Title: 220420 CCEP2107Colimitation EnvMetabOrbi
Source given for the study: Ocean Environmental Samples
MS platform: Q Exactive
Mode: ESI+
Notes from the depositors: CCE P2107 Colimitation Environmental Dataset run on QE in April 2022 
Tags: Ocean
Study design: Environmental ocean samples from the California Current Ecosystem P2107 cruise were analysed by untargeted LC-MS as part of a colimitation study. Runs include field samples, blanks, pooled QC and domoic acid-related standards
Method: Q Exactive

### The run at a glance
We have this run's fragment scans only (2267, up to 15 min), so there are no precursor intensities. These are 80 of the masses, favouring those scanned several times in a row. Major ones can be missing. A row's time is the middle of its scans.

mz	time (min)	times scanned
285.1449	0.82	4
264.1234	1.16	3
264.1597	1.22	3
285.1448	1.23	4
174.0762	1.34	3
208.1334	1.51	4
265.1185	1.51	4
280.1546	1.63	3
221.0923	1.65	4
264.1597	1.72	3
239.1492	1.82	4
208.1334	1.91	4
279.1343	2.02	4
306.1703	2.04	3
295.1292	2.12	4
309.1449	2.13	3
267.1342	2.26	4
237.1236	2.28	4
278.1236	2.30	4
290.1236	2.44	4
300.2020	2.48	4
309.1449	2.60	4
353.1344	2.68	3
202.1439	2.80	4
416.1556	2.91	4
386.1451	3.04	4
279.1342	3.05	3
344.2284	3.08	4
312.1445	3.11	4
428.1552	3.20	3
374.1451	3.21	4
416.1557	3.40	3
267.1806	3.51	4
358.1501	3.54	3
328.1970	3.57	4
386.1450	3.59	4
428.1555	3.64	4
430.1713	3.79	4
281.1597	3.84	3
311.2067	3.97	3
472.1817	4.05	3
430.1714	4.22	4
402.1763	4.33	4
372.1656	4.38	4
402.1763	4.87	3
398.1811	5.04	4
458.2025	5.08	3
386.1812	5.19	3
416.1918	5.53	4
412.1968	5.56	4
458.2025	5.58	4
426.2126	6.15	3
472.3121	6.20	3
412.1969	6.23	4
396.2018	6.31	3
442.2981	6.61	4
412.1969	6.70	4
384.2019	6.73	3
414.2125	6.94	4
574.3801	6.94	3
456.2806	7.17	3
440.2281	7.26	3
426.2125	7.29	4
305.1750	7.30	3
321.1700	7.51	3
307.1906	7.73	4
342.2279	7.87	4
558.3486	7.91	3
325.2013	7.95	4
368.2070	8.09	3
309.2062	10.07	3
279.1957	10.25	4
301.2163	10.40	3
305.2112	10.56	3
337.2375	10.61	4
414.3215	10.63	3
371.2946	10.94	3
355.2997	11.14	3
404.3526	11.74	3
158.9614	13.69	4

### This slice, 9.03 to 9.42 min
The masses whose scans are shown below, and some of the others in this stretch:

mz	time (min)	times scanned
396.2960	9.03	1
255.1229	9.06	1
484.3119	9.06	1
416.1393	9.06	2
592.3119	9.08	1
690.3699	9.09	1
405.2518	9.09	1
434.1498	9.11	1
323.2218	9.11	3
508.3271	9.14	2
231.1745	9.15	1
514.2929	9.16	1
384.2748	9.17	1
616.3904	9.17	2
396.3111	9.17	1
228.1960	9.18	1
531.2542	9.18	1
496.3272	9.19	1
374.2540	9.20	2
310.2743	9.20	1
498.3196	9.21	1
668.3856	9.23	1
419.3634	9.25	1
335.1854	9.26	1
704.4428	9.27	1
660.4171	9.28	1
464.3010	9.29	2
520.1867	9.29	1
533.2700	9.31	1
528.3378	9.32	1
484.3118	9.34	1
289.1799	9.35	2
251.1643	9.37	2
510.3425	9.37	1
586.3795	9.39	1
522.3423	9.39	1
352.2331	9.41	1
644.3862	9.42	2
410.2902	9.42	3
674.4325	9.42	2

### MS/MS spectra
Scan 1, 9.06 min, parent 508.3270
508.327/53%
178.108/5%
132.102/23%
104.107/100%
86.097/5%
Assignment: [M+H]+ of C28H45NO7; probably CCC=CCC=CCC=CCC=CCC=CCC(=O)OCC(O)COC(OCC[N+](C)(C)C)C(=O)[O-] or a near isomer.
Assigned peaks:
  86.097 C5H12N+
  104.107 C5H14NO+
  132.102 C6H14NO2+
  178.108 C7H16NO4+
  508.327 precursor

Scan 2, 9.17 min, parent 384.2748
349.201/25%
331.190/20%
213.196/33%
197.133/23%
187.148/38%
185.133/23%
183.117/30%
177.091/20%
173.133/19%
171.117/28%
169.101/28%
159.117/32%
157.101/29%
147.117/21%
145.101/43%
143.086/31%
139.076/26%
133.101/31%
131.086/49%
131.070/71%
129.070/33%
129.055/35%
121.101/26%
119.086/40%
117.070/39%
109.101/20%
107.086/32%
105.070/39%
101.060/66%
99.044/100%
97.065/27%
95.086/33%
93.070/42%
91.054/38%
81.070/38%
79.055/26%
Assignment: A weak lead: FA 20:4;O3 methyl ester, C21H34O5, [M+NH4]+.
Assigned peaks:
  79.055 C6H7+
  81.070 C6H9+
  91.054 C7H7+
  93.070 C7H9+
  95.086 C7H11+
  97.065 C6H9O+
  99.044 C5H7O2+
  101.060 C5H9O2+
  105.070 C8H9+
  107.086 C8H11+
  109.101 C8H13+
  117.070 C9H9+
  119.086 C9H11+
  121.101 C9H13+
  129.055 C6H9O3+
  129.070 C10H9+
  131.070 C6H11O3+
  131.086 C10H11+
  133.101 C10H13+
  139.076 C8H11O2+
  143.086 C11H11+
  145.101 C11H13+
  147.117 C11H15+
  157.101 C12H13+
  159.117 C12H15+
  169.101 C13H13+
  171.117 C13H15+
  173.133 C13H17+
  177.091 C11H13O2+
  183.117 C14H15+
  185.133 C14H17+
  187.148 C14H19+
  197.133 C15H17+

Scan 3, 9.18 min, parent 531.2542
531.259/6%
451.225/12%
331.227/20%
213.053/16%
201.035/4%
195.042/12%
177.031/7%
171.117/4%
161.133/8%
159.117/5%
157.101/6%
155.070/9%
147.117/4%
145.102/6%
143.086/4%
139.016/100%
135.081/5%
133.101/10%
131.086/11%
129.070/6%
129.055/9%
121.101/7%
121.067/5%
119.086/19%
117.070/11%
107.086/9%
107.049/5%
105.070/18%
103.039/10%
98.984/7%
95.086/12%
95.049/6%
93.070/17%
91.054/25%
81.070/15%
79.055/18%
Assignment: Small ions: 161.133 C12H17+, 159.117 C12H15+, 157.101 C12H13+, 155.070 C8H11O3+, 145.102 C11H13+, 135.081 C9H11O+, 133.101 C10H13+, 131.086 C10H11+, 129.070 C10H9+, 129.055 C6H9O3+, 121.101 C9H13+, 119.086 C9H11+, 117.070 C9H9+, 107.086 C8H11+, 105.070 C8H9+, 103.039 C4H7O3+, 95.086 C7H11+, 95.049 C6H7O+, 93.070 C7H9+, 91.054 C7H7+, 81.070 C6H9+, 79.055 C6H7+. Commonly read as 91.054 (benzyl or tropylium), though other structures fit. Candidate ion formulas, none certain: C26H44O7PS+ 0.10. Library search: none.

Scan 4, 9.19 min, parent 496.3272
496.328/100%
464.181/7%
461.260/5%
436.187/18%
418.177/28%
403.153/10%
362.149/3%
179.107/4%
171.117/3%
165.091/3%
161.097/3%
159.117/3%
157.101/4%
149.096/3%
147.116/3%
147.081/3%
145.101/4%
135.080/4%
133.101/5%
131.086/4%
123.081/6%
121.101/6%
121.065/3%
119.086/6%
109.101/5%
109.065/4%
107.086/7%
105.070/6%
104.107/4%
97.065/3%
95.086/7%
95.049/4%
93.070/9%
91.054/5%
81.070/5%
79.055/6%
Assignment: The ion is C27H46NO7+.
Assigned peaks:
  79.055 C6H7+
  81.070 C6H9+
  91.054 C7H7+
  93.070 C7H9+
  95.049 C6H7O+
  95.086 C7H11+
  97.065 C6H9O+
  104.107 C5H14NO+
  105.070 C8H9+
  107.086 C8H11+
  109.065 C7H9O+
  109.101 C8H13+
  119.086 C9H11+
  121.065 C8H9O+
  121.101 C9H13+
  123.081 C8H11O+
  131.086 C10H11+
  133.101 C10H13+
  135.080 C9H11O+
  145.101 C11H13+
  147.081 C10H11O+
  147.116 C11H15+
  149.096 C10H13O+
  157.101 C12H13+
  159.117 C12H15+
  161.097 C11H13O+
  165.091 C10H13O2+
  171.117 C13H15+
  179.107 C11H15O2+
  496.328 precursor

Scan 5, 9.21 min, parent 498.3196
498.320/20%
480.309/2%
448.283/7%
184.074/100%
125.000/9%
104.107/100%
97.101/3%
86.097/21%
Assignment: A weak lead: LPC 15:0;O, C23H48NO8P, [M+H]+.
Assigned peaks:
  86.097 C5H12N+
  104.107 C5H14NO+
  125.000 C2H6O4P+
  184.074 C5H15NO4P+
  448.283 C22H43NO6P+
  498.320 precursor

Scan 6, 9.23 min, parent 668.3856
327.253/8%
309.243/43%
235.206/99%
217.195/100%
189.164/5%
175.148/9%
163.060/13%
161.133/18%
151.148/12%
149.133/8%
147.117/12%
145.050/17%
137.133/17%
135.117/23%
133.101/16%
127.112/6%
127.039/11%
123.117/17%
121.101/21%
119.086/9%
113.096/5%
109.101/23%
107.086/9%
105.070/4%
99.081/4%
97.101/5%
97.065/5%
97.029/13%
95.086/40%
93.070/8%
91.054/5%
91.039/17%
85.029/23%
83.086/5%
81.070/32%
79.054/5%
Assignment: Ion formula probably C31H58NO14+.
Assigned peaks:
  79.054 C6H7+
  81.070 C6H9+
  83.086 C6H11+
  85.029 C4H5O2+
  91.039 C3H7O3+
  91.054 C7H7+
  93.070 C7H9+
  95.086 C7H11+
  97.029 C5H5O2+
  97.065 C6H9O+
  97.101 C7H13+
  105.070 C8H9+
  107.086 C8H11+
  109.101 C8H13+
  113.096 C7H13O+
  119.086 C9H11+
  121.101 C9H13+
  123.117 C9H15+
  127.039 C6H7O3+
  127.112 C8H15O+
  133.101 C10H13+
  135.117 C10H15+
  137.133 C10H17+
  145.050 C6H9O4+
  147.117 C11H15+
  149.133 C11H17+
  151.148 C11H19+
  161.133 C12H17+
  163.060 C6H11O5+
  175.148 C13H19+
  189.164 C14H21+
  217.195 C16H25+
  235.206 C16H27O+
  309.243 C19H33O3+
  327.253 C19H35O4+

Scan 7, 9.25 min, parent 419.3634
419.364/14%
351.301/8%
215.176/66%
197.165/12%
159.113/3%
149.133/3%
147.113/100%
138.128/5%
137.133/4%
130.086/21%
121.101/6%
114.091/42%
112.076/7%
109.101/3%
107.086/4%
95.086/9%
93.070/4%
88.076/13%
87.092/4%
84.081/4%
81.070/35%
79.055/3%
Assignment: Ion C26H47N2O2+, likely [M+H]+ of C26H46N2O2; structure open.
Assigned peaks:
  81.070 C6H9+
  84.081 C5H10N+
  87.092 C4H11N2+
  88.076 C4H10NO+
  95.086 C7H11+
  112.076 C6H10NO+
  114.091 C6H12NO+
  121.101 C9H13+
  130.086 C6H12NO2+
  137.133 C10H17+
  138.128 C9H16N+
  147.113 C6H15N2O2+
  197.165 C11H21N2O+
  215.176 C11H23N2O2+
  351.301 C21H39N2O2+ (C5H8 lost)
  419.364 precursor

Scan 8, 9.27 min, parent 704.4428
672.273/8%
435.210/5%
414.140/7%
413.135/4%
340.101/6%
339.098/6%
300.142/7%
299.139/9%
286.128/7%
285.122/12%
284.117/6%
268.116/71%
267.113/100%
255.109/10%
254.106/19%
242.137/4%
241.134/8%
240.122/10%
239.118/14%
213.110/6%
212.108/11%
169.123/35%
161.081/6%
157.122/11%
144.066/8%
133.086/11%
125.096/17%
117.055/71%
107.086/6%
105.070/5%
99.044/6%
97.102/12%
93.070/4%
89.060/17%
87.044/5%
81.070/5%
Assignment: Small ions: 169.123 C10H17O2+, 161.081 C7H13O4+, 157.122 C9H17O2+, 144.066 C6H10NO3+, 133.086 C6H13O3+, 125.096 C8H13O+, 117.055 C5H9O3+, 107.086 C8H11+, 99.044 C5H7O2+, 97.102 C7H13+, 89.060 C4H9O2+, 81.070 C6H9+. Commonly read as 89.060 (polyethylene glycol unit), though other structures fit. No confident formula. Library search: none.

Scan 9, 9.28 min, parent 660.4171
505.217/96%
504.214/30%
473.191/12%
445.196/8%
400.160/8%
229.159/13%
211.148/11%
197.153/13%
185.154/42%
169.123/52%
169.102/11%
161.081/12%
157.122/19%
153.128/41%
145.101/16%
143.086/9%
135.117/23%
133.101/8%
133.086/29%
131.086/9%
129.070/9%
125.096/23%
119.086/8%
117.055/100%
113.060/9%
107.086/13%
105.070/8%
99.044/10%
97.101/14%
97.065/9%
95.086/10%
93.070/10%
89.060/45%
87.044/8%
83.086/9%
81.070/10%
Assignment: Small ions: 169.123 C10H17O2+, 169.102 C13H13+, 161.081 C7H13O4+, 157.122 C9H17O2+, 153.128 C10H17O+, 145.101 C11H13+, 143.086 C11H11+, 135.117 C10H15+, 133.101 C10H13+, 133.086 C6H13O3+, 131.086 C10H11+, 129.070 C10H9+, 125.096 C8H13O+, 117.055 C5H9O3+, 113.060 C6H9O2+, 107.086 C8H11+, 105.070 C8H9+, 99.044 C5H7O2+, 97.101 C7H13+, 97.065 C6H9O+, 95.086 C7H11+, 93.070 C7H9+, 89.060 C4H9O2+, 87.044 C4H7O2+, 83.086 C6H11+, 81.070 C6H9+. Commonly read as 133.086 (polyethylene glycol unit), 89.060 (polyethylene glycol unit), though other structures fit. No confident formula. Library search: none.

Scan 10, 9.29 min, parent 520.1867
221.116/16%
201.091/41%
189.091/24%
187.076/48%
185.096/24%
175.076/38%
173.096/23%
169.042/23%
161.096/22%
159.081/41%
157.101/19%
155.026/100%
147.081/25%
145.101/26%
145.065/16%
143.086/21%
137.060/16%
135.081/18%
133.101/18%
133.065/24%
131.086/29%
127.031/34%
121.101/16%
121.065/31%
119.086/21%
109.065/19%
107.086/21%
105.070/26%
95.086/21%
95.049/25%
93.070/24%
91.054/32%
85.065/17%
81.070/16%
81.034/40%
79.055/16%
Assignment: Small ions: 157.101 C12H13+, 145.101 C11H13+, 143.086 C11H11+, 137.060 C8H9O2+, 135.081 C9H11O+, 133.101 C10H13+, 131.086 C10H11+, 121.101 C9H13+, 121.065 C8H9O+, 119.086 C9H11+, 109.065 C7H9O+, 107.086 C8H11+, 105.070 C8H9+, 95.086 C7H11+, 95.049 C6H7O+, 93.070 C7H9+, 91.054 C7H7+, 85.065 C5H9O+, 81.070 C6H9+, 81.034 C5H5O+, 79.055 C6H7+. Commonly read as 91.054 (benzyl or tropylium), though other structures fit. No confident formula. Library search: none.

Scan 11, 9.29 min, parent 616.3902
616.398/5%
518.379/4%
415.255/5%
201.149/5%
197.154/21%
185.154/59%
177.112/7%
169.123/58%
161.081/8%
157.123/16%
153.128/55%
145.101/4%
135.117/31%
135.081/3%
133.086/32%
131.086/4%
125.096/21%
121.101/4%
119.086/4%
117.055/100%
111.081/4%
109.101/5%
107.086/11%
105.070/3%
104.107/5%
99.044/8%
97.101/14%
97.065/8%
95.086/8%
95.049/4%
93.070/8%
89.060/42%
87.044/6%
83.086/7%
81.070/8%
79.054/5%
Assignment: Ion formula probably C28H58NO13+.
Assigned peaks:
  79.054 C6H7+
  81.070 C6H9+
  83.086 C6H11+
  87.044 C4H7O2+
  89.060 C4H9O2+
  93.070 C7H9+
  95.086 C7H11+
  97.065 C6H9O+
  97.101 C7H13+
  99.044 C5H7O2+
  104.107 C5H14NO+
  107.086 C8H11+
  109.101 C8H13+
  117.055 C5H9O3+
  125.096 C8H13O+
  131.086 C10H11+
  133.086 C6H13O3+
  135.117 C10H15+
  153.128 C10H17O+
  157.123 C9H17O2+
  161.081 C7H13O4+
  169.123 C10H17O2+
  177.112 C8H17O4+
  185.154 C11H21O2+
  197.154 C12H21O2+
  201.149 C11H21O3+
  415.255 C18H39O10+
  616.398 precursor

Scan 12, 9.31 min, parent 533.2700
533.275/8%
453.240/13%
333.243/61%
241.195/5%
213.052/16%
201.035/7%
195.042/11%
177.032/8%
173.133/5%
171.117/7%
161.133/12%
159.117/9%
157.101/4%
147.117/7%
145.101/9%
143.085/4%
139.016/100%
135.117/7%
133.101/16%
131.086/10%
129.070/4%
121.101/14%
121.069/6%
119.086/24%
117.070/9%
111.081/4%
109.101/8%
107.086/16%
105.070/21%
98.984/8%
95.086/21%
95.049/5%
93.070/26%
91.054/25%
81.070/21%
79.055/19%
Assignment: Small ions: 173.133 C13H17+, 171.117 C13H15+, 161.133 C12H17+, 159.117 C12H15+, 147.117 C11H15+, 145.101 C11H13+, 135.117 C10H15+, 133.101 C10H13+, 131.086 C10H11+, 121.101 C9H13+, 119.086 C9H11+, 117.070 C9H9+, 109.101 C8H13+, 107.086 C8H11+, 105.070 C8H9+, 95.086 C7H11+, 95.049 C6H7O+, 93.070 C7H9+, 91.054 C7H7+, 81.070 C6H9+, 79.055 C6H7+. Commonly read as 91.054 (benzyl or tropylium), though other structures fit. Candidate ion formulas, none certain: C26H46O7PS+ 0.10. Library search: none.

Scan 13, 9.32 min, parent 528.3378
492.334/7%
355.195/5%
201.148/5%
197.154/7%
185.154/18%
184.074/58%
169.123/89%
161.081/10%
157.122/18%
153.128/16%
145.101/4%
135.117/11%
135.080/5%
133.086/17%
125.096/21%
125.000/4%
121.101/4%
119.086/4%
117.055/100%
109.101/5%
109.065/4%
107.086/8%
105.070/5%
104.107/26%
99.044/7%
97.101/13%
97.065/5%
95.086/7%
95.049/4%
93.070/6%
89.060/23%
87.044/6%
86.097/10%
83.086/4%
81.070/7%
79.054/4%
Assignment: Small ions: 169.123 C10H17O2+, 161.081 C7H13O4+, 157.122 C9H17O2+, 153.128 C10H17O+, 135.117 C10H15+, 133.086 C6H13O3+, 125.096 C8H13O+, 117.055 C5H9O3+, 109.101 C8H13+, 107.086 C8H11+, 105.070 C8H9+, 104.107 C5H14NO+, 99.044 C5H7O2+, 97.101 C7H13+, 95.086 C7H11+, 93.070 C7H9+, 89.060 C4H9O2+, 87.044 C4H7O2+, 86.097 C5H12N+, 81.070 C6H9+. Commonly read as 133.086 (polyethylene glycol unit), 104.107 (choline), 89.060 (polyethylene glycol unit), though other structures fit. No confident formula. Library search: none.

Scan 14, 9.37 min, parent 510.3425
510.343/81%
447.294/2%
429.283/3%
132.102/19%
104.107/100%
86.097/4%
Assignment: [M+H]+ of C28H47NO7; probably LDGCC 18:4, CCC=CCC=CCC=CCC=CCCCCC(=O)OCC(O)COC(OCC[N+](C)(C)C)C(=O)[O-] or a near isomer.
Assigned peaks:
  104.107 C5H14NO+
  132.102 C6H14NO2+
  510.343 precursor

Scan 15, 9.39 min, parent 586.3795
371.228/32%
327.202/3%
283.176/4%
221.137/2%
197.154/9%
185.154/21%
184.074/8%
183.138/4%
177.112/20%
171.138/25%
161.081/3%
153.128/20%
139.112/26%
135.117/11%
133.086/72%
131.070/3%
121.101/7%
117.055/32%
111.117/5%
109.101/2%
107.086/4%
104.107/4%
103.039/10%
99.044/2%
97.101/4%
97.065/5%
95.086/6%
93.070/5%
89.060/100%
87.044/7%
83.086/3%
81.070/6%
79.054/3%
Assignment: Small ions: 171.138 C10H19O2+, 153.128 C10H17O+, 139.112 C9H15O+, 135.117 C10H15+, 133.086 C6H13O3+, 121.101 C9H13+, 117.055 C5H9O3+, 111.117 C8H15+, 103.039 C4H7O3+, 95.086 C7H11+, 89.060 C4H9O2+, 87.044 C4H7O2+, 81.070 C6H9+. Commonly read as 133.086 (polyethylene glycol unit), 89.060 (polyethylene glycol unit), though other structures fit. Candidate ion formulas, none certain: C27H56NO12+ 0.43. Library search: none.

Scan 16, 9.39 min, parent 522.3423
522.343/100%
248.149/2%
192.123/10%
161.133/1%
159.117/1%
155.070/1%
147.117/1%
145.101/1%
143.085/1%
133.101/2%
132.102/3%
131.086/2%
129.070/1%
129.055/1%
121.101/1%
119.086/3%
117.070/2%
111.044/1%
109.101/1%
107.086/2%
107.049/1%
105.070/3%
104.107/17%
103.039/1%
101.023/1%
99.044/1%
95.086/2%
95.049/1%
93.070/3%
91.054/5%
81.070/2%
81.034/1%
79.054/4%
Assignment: Ion formula probably C29H48NO7+.
Assigned peaks:
  79.054 C6H7+
  81.070 C6H9+
  91.054 C7H7+
  93.070 C7H9+
  95.049 C6H7O+
  95.086 C7H11+
  103.039 C4H7O3+
  104.107 C5H14NO+
  105.070 C8H9+
  107.049 C7H7O+
  107.086 C8H11+
  117.070 C9H9+
  119.086 C9H11+
  121.101 C9H13+
  129.055 C6H9O3+
  129.070 C10H9+
  131.086 C10H11+
  132.102 C6H14NO2+
  133.101 C10H13+
  145.101 C11H13+
  155.070 C8H11O3+
  161.133 C12H17+
  192.123 C8H18NO4+
  248.149 C11H22NO5+
  522.343 precursor

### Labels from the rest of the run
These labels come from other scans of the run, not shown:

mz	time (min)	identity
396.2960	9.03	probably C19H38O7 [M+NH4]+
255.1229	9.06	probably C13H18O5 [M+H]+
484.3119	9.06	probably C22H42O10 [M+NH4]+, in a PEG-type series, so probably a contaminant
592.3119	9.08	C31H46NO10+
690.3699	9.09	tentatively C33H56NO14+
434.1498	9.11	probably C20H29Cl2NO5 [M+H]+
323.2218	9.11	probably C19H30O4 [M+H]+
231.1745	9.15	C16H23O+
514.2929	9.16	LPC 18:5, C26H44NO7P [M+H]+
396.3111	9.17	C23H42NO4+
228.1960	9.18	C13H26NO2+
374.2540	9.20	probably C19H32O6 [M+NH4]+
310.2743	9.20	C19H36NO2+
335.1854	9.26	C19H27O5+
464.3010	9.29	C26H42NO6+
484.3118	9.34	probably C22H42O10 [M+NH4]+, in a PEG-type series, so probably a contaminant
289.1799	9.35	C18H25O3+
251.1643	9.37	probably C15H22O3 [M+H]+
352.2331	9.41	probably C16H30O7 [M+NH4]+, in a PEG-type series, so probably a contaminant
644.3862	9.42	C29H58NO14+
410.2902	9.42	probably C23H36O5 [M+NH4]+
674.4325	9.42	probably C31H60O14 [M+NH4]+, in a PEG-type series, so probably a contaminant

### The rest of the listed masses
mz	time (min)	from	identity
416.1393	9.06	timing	probably [M+H-H2O]+ of the molecule that gives 434.1498 (C20H29Cl2NO5)
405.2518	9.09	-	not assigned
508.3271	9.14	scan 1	likely CCC=CCC=CCC=CCC=CCC=CCC(=O)OCC(O)COC(OCC[N+](C)(C)C)C(=O)[O-] or an isomer, C28H45NO7 [M+H]+
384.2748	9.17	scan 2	tentatively FA 20:4;O3 methyl ester, C21H34O5 [M+NH4]+
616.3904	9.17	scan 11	tentatively C28H58NO13+, in a PEG-type series, so probably a contaminant
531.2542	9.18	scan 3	not assigned
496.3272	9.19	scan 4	C27H46NO7+
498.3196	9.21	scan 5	tentatively LPC 15:0;O, C23H48NO8P [M+H]+
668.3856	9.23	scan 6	tentatively C31H58NO14+
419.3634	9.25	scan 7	probably C26H46N2O2 [M+H]+
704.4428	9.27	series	likely a PEG-type polymer or detergent, in a series 44.026 Da apart in neutral mass
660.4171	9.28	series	likely a PEG-type polymer or detergent, in a series 44.026 Da apart in neutral mass
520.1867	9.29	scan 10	not assigned
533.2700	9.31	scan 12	not assigned
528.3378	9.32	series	likely a PEG-type polymer or detergent, in a series 44.026 Da apart in neutral mass
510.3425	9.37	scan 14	likely LDGCC 18:4 or an isomer, C28H47NO7 [M+H]+
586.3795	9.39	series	likely a PEG-type polymer or detergent, in a series 44.026 Da apart in neutral mass
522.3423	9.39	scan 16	tentatively C29H48NO7+

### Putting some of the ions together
- At 9.11 min, 2 masses probably come from one molecule, C20H29Cl2NO5: 434.1498 [M+H]+ and 416.1393 [M+H-H2O]+.